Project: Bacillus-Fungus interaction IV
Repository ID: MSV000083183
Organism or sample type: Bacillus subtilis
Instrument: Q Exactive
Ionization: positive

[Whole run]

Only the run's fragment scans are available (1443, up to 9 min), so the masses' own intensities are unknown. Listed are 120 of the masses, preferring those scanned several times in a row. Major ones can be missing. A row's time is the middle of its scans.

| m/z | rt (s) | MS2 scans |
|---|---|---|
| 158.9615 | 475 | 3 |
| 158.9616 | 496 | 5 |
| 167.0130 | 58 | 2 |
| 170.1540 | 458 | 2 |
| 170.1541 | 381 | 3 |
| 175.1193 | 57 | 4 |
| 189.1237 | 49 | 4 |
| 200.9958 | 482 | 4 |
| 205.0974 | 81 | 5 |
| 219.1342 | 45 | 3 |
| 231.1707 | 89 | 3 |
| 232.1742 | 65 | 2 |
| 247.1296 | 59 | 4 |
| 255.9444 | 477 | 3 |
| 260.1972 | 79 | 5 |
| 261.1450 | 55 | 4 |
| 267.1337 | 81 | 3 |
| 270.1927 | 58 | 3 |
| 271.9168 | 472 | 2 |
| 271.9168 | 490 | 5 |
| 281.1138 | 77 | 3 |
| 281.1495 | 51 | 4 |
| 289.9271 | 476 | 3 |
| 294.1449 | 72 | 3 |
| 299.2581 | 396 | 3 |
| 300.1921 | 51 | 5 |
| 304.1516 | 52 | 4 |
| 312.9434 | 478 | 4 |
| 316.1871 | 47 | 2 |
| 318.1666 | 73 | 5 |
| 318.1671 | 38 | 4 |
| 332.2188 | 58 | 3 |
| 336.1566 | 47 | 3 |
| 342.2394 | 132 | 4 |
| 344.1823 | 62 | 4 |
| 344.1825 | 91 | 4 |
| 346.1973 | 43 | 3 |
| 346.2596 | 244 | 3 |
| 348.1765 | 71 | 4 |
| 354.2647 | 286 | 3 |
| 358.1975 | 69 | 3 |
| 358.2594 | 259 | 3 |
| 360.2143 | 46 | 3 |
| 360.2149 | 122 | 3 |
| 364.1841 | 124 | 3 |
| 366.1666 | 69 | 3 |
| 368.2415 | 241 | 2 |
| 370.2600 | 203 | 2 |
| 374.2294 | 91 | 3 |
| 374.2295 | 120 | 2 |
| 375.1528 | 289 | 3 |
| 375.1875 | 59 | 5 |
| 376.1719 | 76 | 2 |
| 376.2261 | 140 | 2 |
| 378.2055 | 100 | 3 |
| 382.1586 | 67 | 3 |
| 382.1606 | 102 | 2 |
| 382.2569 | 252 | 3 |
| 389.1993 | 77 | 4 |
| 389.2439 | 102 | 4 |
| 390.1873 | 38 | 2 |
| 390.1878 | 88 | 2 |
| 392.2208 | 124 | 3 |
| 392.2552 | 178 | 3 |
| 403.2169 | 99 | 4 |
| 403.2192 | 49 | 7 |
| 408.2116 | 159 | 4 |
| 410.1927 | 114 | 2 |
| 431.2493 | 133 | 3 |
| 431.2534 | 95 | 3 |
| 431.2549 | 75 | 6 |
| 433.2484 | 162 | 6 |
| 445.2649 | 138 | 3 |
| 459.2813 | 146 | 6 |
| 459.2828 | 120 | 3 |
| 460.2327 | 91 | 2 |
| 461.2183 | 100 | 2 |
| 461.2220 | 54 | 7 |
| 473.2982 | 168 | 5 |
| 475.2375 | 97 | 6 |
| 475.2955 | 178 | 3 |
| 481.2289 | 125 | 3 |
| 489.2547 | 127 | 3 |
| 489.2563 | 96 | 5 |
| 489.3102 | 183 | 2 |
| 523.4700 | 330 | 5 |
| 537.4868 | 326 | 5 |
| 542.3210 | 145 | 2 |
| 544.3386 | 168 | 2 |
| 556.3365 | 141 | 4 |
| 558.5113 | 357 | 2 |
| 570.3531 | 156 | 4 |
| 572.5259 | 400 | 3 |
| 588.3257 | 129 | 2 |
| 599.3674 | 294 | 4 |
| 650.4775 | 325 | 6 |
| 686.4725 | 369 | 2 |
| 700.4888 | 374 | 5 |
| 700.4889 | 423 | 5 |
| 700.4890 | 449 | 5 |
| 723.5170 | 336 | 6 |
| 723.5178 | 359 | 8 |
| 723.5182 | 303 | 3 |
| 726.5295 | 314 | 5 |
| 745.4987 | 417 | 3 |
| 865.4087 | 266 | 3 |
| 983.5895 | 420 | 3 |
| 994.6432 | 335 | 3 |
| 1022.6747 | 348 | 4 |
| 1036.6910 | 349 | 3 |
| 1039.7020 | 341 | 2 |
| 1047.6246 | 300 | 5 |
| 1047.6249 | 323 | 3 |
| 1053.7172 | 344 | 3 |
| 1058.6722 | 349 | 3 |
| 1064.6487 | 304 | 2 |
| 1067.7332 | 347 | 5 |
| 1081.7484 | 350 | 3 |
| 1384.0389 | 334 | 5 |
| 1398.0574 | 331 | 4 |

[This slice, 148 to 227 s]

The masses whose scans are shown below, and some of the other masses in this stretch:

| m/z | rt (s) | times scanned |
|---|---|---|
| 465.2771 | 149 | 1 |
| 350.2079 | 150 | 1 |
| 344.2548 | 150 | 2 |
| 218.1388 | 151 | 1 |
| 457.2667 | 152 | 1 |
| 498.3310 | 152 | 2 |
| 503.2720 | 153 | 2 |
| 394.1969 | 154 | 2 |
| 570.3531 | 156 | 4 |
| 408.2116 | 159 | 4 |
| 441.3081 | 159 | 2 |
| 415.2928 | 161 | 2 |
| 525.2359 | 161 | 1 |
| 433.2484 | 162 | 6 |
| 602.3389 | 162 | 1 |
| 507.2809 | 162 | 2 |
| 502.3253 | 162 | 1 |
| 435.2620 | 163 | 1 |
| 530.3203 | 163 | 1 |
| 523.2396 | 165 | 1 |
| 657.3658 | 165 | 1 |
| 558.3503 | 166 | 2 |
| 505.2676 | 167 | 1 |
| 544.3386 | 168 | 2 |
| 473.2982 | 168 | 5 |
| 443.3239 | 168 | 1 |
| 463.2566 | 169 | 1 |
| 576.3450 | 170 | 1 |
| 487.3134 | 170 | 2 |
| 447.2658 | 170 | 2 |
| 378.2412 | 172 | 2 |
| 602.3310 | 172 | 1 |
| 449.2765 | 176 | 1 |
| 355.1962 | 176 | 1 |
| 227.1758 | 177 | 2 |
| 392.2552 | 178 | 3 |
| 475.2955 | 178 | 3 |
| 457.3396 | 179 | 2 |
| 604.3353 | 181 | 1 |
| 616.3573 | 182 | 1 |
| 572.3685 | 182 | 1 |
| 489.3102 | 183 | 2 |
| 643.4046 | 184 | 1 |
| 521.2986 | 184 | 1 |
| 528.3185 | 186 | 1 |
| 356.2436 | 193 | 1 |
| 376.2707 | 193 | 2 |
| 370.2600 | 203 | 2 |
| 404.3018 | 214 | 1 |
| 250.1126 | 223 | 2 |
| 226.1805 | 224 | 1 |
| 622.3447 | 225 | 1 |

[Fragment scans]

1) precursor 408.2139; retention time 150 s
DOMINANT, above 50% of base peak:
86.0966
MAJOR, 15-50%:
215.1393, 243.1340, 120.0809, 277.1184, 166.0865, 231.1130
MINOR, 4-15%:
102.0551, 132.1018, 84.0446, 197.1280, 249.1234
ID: [M+H]+ of C20H29N3O6; a weak lead is Ile-Glu-Phe, CCC(C)C(N)C(=O)NC(CCC(=O)O)C(=O)NC(Cc1ccccc1)C(=O)O or something close to it.
Structure candidates for C20H29N3O6 [M+H]+, most likely first: Ile-Glu-Phe, CCC(C)C(N)C(=O)NC(CCC(=O)O)C(=O)NC(Cc1ccccc1)C(=O)O 34%; Leu-Glu-Phe, CC(C)CC(N)C(=O)NC(CCC(=O)O)C(=O)NC(Cc1ccccc1)C(=O)O 9%; Glu-Ile-Phe, CCC(C)C(NC(=O)C(N)CCC(=O)O)C(=O)NC(Cc1ccccc1)C(=O)O 4%; none of these 53%
Peak formulas, by exact mass: 277.1184: C14H17N2O4+ (C6H13NO2 lost); 249.1234: C13H17N2O3+ (C7H13NO3 lost); 243.1340: C11H19N2O4+ (C9H11NO2 lost); 231.1130: C13H15N2O2+ (C7H15NO4 lost); 215.1393: C10H19N2O3+ (C10H11NO3 lost); 197.1280: C10H17N2O2+; 166.0865: C9H12NO2+; 132.1018: C6H14NO2+; 120.0809: C8H10N+; 102.0551: C4H8NO2+; 86.0966: C5H12N+; 84.0446: C4H6NO+

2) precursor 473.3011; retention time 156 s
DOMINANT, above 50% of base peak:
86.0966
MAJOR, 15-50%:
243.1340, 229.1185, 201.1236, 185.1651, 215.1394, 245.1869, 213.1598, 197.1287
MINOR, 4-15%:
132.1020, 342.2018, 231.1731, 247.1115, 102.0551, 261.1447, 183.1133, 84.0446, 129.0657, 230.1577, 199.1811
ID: Ranked ion formulas (unconfirmed): C27H41N2O5+, score 0.65. Assuming C27H41N2O5+: peaks explained: 261.1447 C11H21N2O5+, 247.1115 C18H15O+, 245.1869 C12H25N2O3+, 243.1340 C11H19N2O4+, 229.1185 C10H17N2O4+, 215.1394 C10H19N2O3+, 213.1598 C11H21N2O2+, 201.1236 C9H17N2O3+, 199.1811 C11H23N2O+, 197.1287 C10H17N2O2+, 185.1651 C10H21N2O+, 183.1133 C9H15N2O2+, 132.1020 C6H14NO2+, 129.0657 C5H9N2O2+, 102.0551 C4H8NO2+, 86.0966 C5H12N+, 84.0446 C4H6NO+.

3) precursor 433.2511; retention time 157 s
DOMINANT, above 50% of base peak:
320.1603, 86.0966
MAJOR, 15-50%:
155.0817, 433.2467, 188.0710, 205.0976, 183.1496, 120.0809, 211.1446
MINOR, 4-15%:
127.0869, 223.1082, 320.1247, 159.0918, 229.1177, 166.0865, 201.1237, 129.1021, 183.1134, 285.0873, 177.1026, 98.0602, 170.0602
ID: Low-mass fragments fit 159.0918 C10H11N2+, 155.0817 C7H11N2O2+, 127.0869 C6H11N2O+, 120.0809 C8H10N+, 86.0966 C5H12N+. Commonly read as 120.0809 (phenylalanine immonium), 86.0966 (leucine or isoleucine immonium), though other structures fit.

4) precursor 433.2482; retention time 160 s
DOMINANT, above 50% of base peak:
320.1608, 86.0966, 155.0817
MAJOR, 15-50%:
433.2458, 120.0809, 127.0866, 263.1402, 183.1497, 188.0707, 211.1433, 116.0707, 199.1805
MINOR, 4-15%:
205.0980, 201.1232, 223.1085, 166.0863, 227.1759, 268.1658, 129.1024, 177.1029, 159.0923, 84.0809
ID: Low-mass fragments fit 155.0817 C7H11N2O2+, 129.1024 C6H13N2O+, 127.0866 C6H11N2O+, 120.0809 C8H10N+, 116.0707 C5H10NO2+, 86.0966 C5H12N+. Commonly read as 120.0809 (phenylalanine immonium), 86.0966 (leucine or isoleucine immonium), though other structures fit.

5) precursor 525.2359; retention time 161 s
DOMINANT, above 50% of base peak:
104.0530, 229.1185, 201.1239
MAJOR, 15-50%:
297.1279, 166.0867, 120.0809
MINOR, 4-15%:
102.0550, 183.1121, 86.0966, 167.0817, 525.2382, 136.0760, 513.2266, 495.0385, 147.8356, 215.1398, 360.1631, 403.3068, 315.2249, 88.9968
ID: Ion C24H37N4O7S+, likely [M+H]+ of C24H36N4O7S; structure open.
Structure candidates for C24H36N4O7S [M+H]+, most likely first: CSCCC(NC(=O)C(CCC(=O)O)NC(=O)C(N)C(C)C)C(=O)NC(Cc1ccccc1)C(=O)O (in silico) 16%; none of these 84%
Peak formulas, by exact mass: 525.2382: C24H37N4O7S+ precursor; 360.1631: C20H26NO3S+ (C4H11N3O4 lost); 229.1185: C10H17N2O4+; 215.1398: C10H19N2O3+; 201.1239: C9H17N2O3+; 183.1121: C9H15N2O2+; 167.0817: C8H11N2O2+; 166.0867: C9H12NO2+; 136.0760: C8H10NO+; 120.0809: C8H10N+; 104.0530: C4H10NS+; 102.0550: C4H8NO2+; 86.0966: C5H12N+

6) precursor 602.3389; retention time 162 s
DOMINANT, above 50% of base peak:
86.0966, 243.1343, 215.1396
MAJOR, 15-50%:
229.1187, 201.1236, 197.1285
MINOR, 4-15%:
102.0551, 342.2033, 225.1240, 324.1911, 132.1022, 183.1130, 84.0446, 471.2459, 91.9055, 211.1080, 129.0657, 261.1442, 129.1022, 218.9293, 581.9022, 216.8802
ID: Ion C27H48N5O10+, likely [M+H]+ of C27H47N5O10; structure open.
Peak formulas, by exact mass: 471.2459: C21H35N4O8+ (C6H13NO2 lost); 342.2033: C16H28N3O5+; 324.1911: C16H26N3O4+; 261.1442: C11H21N2O5+; 243.1343: C11H19N2O4+; 229.1187: C10H17N2O4+; 225.1240: C11H17N2O3+; 215.1396: C10H19N2O3+; 211.1080: C10H15N2O3+; 201.1236: C9H17N2O3+; 197.1285: C10H17N2O2+; 183.1130: C9H15N2O2+; 132.1022: C6H14NO2+; 129.1022: C6H13N2O+; 129.0657: C5H9N2O2+; 102.0551: C4H8NO2+; 86.0966: C5H12N+; 84.0446: C4H6NO+

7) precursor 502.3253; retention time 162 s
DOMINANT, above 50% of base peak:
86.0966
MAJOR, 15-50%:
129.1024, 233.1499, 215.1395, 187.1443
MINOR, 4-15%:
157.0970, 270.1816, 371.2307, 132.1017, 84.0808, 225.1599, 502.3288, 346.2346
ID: Ion C23H44N5O7+, likely [M+H]+ of C23H43N5O7; structure open. Likely class: Carboxylic acids and derivatives.
Peak formulas, by exact mass: 502.3288: C23H44N5O7+ precursor; 346.2346: C16H32N3O5+ (C7H12N2O2 lost); 270.1816: C13H24N3O3+; 233.1499: C10H21N2O4+; 225.1599: C12H21N2O2+; 215.1395: C10H19N2O3+; 187.1443: C9H19N2O2+; 157.0970: C7H13N2O2+; 132.1017: C6H14NO2+; 129.1024: C6H13N2O+; 86.0966: C5H12N+; 84.0808: C5H10N+

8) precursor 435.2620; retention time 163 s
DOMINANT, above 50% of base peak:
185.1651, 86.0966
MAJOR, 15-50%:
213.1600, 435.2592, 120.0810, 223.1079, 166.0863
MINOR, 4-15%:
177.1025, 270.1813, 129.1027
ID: Ion C22H35N4O5+, likely [M+H]+ of C22H34N4O5; structure open. Likely class: Polypeptides.
Peak formulas, by exact mass: 435.2592: C22H35N4O5+ precursor; 270.1813: C13H24N3O3+ (C9H11NO2 lost); 223.1079: C11H15N2O3+; 213.1600: C11H21N2O2+; 185.1651: C10H21N2O+; 177.1025: C10H13N2O+; 166.0863: C9H12NO2+; 129.1027: C6H13N2O+; 120.0810: C8H10N+; 86.0966: C5H12N+

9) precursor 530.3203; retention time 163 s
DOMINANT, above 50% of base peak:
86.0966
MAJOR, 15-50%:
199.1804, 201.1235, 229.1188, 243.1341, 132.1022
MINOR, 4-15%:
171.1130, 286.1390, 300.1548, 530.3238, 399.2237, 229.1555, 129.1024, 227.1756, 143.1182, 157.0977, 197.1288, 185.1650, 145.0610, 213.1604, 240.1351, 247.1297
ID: Ion C24H44N5O8+, likely [M+H]+ of C24H43N5O8; structure open. Likely class: Polypeptides.
Peak formulas, by exact mass: 530.3238: C24H44N5O8+ precursor; 399.2237: C18H31N4O6+ (C6H13NO2 lost); 300.1548: C13H22N3O5+; 286.1390: C12H20N3O5+; 247.1297: C10H19N2O5+; 243.1341: C11H19N2O4+; 240.1351: C11H18N3O3+; 229.1555: C11H21N2O3+; 229.1188: C10H17N2O4+; 227.1756: C12H23N2O2+; 213.1604: C11H21N2O2+; 201.1235: C9H17N2O3+; 199.1804: C11H23N2O+; 197.1288: C10H17N2O2+; 185.1650: C10H21N2O+; 171.1130: C8H15N2O2+; 157.0977: C7H13N2O2+; 145.0610: C5H9N2O3+; 143.1182: C7H15N2O+; 132.1022: C6H14NO2+; 129.1024: C6H13N2O+; 86.0966: C5H12N+

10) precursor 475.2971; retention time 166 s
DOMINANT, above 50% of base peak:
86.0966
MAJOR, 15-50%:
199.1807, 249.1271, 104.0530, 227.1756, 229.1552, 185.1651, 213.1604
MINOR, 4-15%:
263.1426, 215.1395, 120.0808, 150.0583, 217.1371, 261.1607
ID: Ion C22H43N4O5S+, likely [M+H]+ of C22H42N4O5S; structure open.
Peak formulas, by exact mass: 263.1426: C11H23N2O3S+; 261.1607: C15H21N2O2+; 229.1552: C11H21N2O3+; 227.1756: C12H23N2O2+; 217.1371: C10H21N2OS+; 215.1395: C10H19N2O3+; 213.1604: C11H21N2O2+; 199.1807: C11H23N2O+; 185.1651: C10H21N2O+; 150.0583: C5H12NO2S+; 120.0808: C8H10N+; 104.0530: C4H10NS+; 86.0966: C5H12N+

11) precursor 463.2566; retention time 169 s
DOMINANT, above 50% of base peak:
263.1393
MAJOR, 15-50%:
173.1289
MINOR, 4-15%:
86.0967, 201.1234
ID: Ion C23H35N4O6+, likely [M+H]+ of C23H34N4O6; structure open.
Structure candidates for C23H34N4O6 [M+H]+, most likely first: CCC(C)C(NC(=O)C(N)CO)C(=O)N1CCCC1C(=O)NC(Cc1ccccc1)C(=O)O (in silico) 9%; CC(C)CC(NC(=O)C(N)CO)C(=O)N1CCCC1C(=O)NC(Cc1ccccc1)C(=O)O (in silico) 5%; none of these 86%
Peak formulas, by exact mass: 263.1393: C14H19N2O3+; 201.1234: C9H17N2O3+; 173.1289: C8H17N2O2+; 86.0967: C5H12N+

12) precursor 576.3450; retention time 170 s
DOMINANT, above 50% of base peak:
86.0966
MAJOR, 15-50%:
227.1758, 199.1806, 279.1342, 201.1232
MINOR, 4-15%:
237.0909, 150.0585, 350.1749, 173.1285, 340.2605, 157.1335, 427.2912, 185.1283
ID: Ion C26H50N5O7S+, likely [M+H]+ of C26H49N5O7S; structure open.
Peak formulas, by exact mass: 350.1749: C14H28N3O5S+; 340.2605: C18H34N3O3+; 279.1342: C14H19N2O4+; 227.1758: C12H23N2O2+; 201.1232: C9H17N2O3+; 199.1806: C11H23N2O+; 185.1283: C9H17N2O2+; 173.1285: C8H17N2O2+; 157.1335: C8H17N2O+; 150.0585: C5H12NO2S+; 86.0966: C5H12N+

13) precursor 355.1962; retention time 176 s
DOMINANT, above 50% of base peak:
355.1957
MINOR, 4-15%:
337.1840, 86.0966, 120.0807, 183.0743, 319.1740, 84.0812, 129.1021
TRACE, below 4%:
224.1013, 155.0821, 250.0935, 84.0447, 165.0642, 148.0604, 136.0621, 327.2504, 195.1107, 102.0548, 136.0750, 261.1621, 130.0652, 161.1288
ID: Best ion formula, uncertain: C14H28N4NaO5+.
Peak formulas, by exact mass: 355.1957: C14H28N4NaO5+ precursor; 337.1840: C14H26N4NaO4+ (H2O lost); 224.1013: C8H15N3NaO3+ (C6H13NO2 lost); 195.1107: C8H16N2NaO2+ (C6H12N2O3 lost); 183.0743: C6H12N2NaO3+ (C8H16N2O2 lost); 165.0642: C6H10N2NaO2+ (C8H18N2O3 lost); 161.1288: C7H17N2O2+ (C7H11N2NaO3 lost); 155.0821: C7H11N2O2+; 148.0604: C5H10NO4+; 136.0750: C8H10NO+; 130.0652: C9H8N+; 129.1021: C6H13N2O+; 120.0807: C8H10N+; 102.0548: C4H8NO2+; 86.0966: C5H12N+; 84.0812: C5H10N+; 84.0447: C4H6NO+

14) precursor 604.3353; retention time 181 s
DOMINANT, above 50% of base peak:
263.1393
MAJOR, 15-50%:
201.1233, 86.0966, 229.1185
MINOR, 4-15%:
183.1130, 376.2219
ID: Ion C30H46N5O8+, likely [M+H]+ of C30H45N5O8; structure open. Likely class: Polypeptides.
Structure candidates for C30H45N5O8 [M+H]+, most likely first: CC(C)CC(NC(=O)C(NC(=O)C(N)CCC(=O)O)C(C)C)C(=O)N1CCCC1C(=O)NC(Cc1ccccc1)C(=O)O (in silico) 14%; CCC(C)C(NC(=O)C(NC(=O)C(N)CCC(=O)O)C(C)C)C(=O)N1CCCC1C(=O)NC(Cc1ccccc1)C(=O)O (in silico) 7%; none of these 79%
Peak formulas, by exact mass: 376.2219: C20H30N3O4+; 263.1393: C14H19N2O3+; 229.1185: C10H17N2O4+; 201.1233: C9H17N2O3+; 183.1130: C9H15N2O2+; 86.0966: C5H12N+

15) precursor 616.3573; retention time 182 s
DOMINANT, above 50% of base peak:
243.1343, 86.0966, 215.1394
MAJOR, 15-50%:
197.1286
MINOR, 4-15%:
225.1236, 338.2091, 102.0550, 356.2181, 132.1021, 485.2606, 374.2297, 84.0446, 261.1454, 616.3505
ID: Ion C28H50N5O10+, likely [M+H]+ of C28H49N5O10; structure open.
Peak formulas, by exact mass: 616.3505: C28H50N5O10+ precursor; 485.2606: C22H37N4O8+ (C6H13NO2 lost); 374.2297: C17H32N3O6+; 356.2181: C17H30N3O5+; 261.1454: C11H21N2O5+; 243.1343: C11H19N2O4+; 225.1236: C11H17N2O3+; 215.1394: C10H19N2O3+; 197.1286: C10H17N2O2+; 132.1021: C6H14NO2+; 102.0550: C4H8NO2+; 86.0966: C5H12N+; 84.0446: C4H6NO+

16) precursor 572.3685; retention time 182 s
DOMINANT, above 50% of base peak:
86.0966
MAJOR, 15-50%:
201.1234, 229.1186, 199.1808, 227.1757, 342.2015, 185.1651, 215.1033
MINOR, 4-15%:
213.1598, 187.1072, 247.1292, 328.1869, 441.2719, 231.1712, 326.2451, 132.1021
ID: Ion C27H50N5O8+, likely [M+H]+ of C27H49N5O8; structure open.
Peak formulas, by exact mass: 441.2719: C21H37N4O6+ (C6H13NO2 lost); 342.2015: C16H28N3O5+; 328.1869: C15H26N3O5+; 326.2451: C17H32N3O3+; 247.1292: C10H19N2O5+; 231.1712: C11H23N2O3+; 229.1186: C10H17N2O4+; 227.1757: C12H23N2O2+; 215.1033: C9H15N2O4+; 213.1598: C11H21N2O2+; 201.1234: C9H17N2O3+; 199.1808: C11H23N2O+; 187.1072: C8H15N2O3+; 185.1651: C10H21N2O+; 132.1021: C6H14NO2+; 86.0966: C5H12N+

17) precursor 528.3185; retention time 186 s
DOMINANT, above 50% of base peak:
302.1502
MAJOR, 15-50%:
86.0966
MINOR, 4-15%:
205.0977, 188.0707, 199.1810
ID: Ion C28H42N5O5+, likely [M+H]+ of C28H41N5O5; structure open.
Peak formulas, by exact mass: 302.1502: C16H20N3O3+; 205.0977: C11H13N2O2+; 199.1810: C11H23N2O+; 188.0707: C11H10NO2+; 86.0966: C5H12N+

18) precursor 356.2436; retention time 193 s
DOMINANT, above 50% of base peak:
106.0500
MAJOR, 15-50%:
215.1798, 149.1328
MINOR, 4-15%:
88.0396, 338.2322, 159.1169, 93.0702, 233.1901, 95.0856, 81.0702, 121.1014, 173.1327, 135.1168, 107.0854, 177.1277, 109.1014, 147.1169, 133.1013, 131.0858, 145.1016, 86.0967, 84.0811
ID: Level 3: related to FA 15:1 amide of serine, with +CO (+27.9949 Da). (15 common, 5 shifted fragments) Formula C19H33NO5, [M+H]+. The formula is firmer than the structure.
Peak formulas, by exact mass: 338.2322: C19H32NO4+ (H2O lost); 233.1901: C16H25O+ (C3H9NO4 lost); 177.1277: C12H17O+ (C7H17NO4 lost); 149.1328: C11H17+; 135.1168: C10H15+; 121.1014: C9H13+; 109.1014: C8H13+; 107.0854: C8H11+; 106.0500: C3H8NO3+; 95.0856: C7H11+; 93.0702: C7H9+; 88.0396: C3H6NO2+; 81.0702: C6H9+

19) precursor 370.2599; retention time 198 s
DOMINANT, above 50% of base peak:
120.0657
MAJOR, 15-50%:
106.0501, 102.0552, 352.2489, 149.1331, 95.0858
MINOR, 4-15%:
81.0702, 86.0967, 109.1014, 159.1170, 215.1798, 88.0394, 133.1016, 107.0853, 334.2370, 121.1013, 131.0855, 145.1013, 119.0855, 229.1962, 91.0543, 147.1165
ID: Ion C20H36NO5+, likely [M+H]+ of C20H35NO5; structure open. Likely class: Carboxylic acids and derivatives.
Peak formulas, by exact mass: 352.2489: C20H34NO4+ (H2O lost); 334.2370: C20H32NO3+ (2 H2O lost); 229.1962: C17H25+; 159.1170: C12H15+; 149.1331: C11H17+; 147.1165: C11H15+; 145.1013: C11H13+; 133.1016: C10H13+; 131.0855: C10H11+; 121.1013: C9H13+; 120.0657: C4H10NO3+; 119.0855: C9H11+; 109.1014: C8H13+; 107.0853: C8H11+; 106.0501: C3H8NO3+; 102.0552: C4H8NO2+; 95.0858: C7H11+; 91.0543: C7H7+; 88.0394: C3H6NO2+; 86.0967: C5H12N+; 81.0702: C6H9+

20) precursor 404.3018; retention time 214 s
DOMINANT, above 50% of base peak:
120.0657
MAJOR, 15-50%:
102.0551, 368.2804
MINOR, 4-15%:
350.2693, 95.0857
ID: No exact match. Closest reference: Thr-C17:0, CCCCCCCCCCCCCCCCC(=O)NC(C(=O)O)C(C)O ([M+H]+ 372.3108), shifted by +31.9898 (+O2). 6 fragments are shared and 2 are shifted. That gives C21H41NO6 ([M+H]+). Reads as two more oxygens. The scaffold is a hypothesis.
Peak formulas, by exact mass: 368.2804: C21H38NO4+ (2 H2O lost); 120.0657: C4H10NO3+; 102.0551: C4H8NO2+; 95.0857: C7H11+

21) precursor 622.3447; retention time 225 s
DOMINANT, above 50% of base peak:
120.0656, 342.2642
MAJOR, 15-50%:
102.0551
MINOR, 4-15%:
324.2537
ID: Ion C29H52NO13+, likely [M+H]+ of C29H51NO13; structure open.
Peak formulas, by exact mass: 342.2642: C19H36NO4+; 324.2537: C19H34NO3+; 120.0656: C4H10NO3+; 102.0551: C4H8NO2+

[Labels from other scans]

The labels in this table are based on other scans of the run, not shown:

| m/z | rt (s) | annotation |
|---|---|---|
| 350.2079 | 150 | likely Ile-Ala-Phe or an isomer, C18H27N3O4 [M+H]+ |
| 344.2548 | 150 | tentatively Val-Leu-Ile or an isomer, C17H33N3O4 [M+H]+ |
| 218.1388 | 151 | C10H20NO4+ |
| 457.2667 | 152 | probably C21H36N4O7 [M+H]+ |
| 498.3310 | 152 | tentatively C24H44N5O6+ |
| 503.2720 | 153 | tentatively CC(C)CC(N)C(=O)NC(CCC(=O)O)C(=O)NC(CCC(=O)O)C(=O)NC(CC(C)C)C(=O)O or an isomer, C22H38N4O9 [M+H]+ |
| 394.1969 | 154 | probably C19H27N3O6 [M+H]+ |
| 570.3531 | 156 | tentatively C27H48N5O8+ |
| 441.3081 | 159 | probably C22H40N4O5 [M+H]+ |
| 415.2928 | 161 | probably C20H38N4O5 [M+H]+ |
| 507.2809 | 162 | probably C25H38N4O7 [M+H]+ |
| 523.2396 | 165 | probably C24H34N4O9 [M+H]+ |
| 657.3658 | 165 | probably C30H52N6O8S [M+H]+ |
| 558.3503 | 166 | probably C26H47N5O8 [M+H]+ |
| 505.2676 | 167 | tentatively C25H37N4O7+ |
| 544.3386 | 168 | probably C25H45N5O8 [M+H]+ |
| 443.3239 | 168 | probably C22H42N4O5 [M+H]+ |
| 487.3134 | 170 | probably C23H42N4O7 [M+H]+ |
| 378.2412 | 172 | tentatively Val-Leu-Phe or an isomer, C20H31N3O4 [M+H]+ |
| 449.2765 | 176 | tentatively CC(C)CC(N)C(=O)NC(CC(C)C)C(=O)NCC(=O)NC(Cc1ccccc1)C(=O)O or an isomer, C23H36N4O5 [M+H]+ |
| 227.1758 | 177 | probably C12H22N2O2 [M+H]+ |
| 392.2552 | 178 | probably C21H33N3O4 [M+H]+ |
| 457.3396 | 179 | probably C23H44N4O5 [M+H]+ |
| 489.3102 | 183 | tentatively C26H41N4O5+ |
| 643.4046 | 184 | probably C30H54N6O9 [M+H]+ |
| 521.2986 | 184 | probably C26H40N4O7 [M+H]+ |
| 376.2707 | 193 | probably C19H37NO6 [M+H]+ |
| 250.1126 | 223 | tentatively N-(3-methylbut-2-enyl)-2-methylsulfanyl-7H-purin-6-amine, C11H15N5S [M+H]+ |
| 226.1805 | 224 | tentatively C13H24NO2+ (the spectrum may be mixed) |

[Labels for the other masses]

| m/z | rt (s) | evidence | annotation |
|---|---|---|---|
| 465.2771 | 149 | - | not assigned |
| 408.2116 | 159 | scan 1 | tentatively Ile-Glu-Phe or an isomer, C20H29N3O6 [M+H]+ |
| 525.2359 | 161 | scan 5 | probably C24H36N4O7S [M+H]+ |
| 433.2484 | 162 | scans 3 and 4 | not assigned |
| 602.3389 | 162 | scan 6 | probably C27H47N5O10 [M+H]+ |
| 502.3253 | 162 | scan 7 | probably C23H43N5O7 [M+H]+ |
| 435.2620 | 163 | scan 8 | probably C22H34N4O5 [M+H]+ |
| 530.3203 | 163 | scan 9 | probably C24H43N5O8 [M+H]+ |
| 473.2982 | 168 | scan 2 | not assigned |
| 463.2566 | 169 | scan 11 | probably C23H34N4O6 [M+H]+ |
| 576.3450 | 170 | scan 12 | probably C26H49N5O7S [M+H]+ |
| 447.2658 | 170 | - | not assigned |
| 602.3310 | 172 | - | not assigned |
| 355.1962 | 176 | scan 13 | tentatively C14H28N4NaO5+ |
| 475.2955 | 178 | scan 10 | probably C22H42N4O5S [M+H]+ |
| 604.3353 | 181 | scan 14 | probably C30H45N5O8 [M+H]+ |
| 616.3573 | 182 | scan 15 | probably C28H49N5O10 [M+H]+ |
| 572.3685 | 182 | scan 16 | probably C27H49N5O8 [M+H]+ |
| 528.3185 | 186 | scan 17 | probably C28H41N5O5 [M+H]+ |
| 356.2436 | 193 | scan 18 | probably C19H33NO5 [M+H]+ |
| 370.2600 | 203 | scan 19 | probably C20H35NO5 [M+H]+ |
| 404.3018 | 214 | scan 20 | probably C21H41NO6 [M+H]+ |
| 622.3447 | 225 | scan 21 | probably C29H51NO13 [M+H]+ |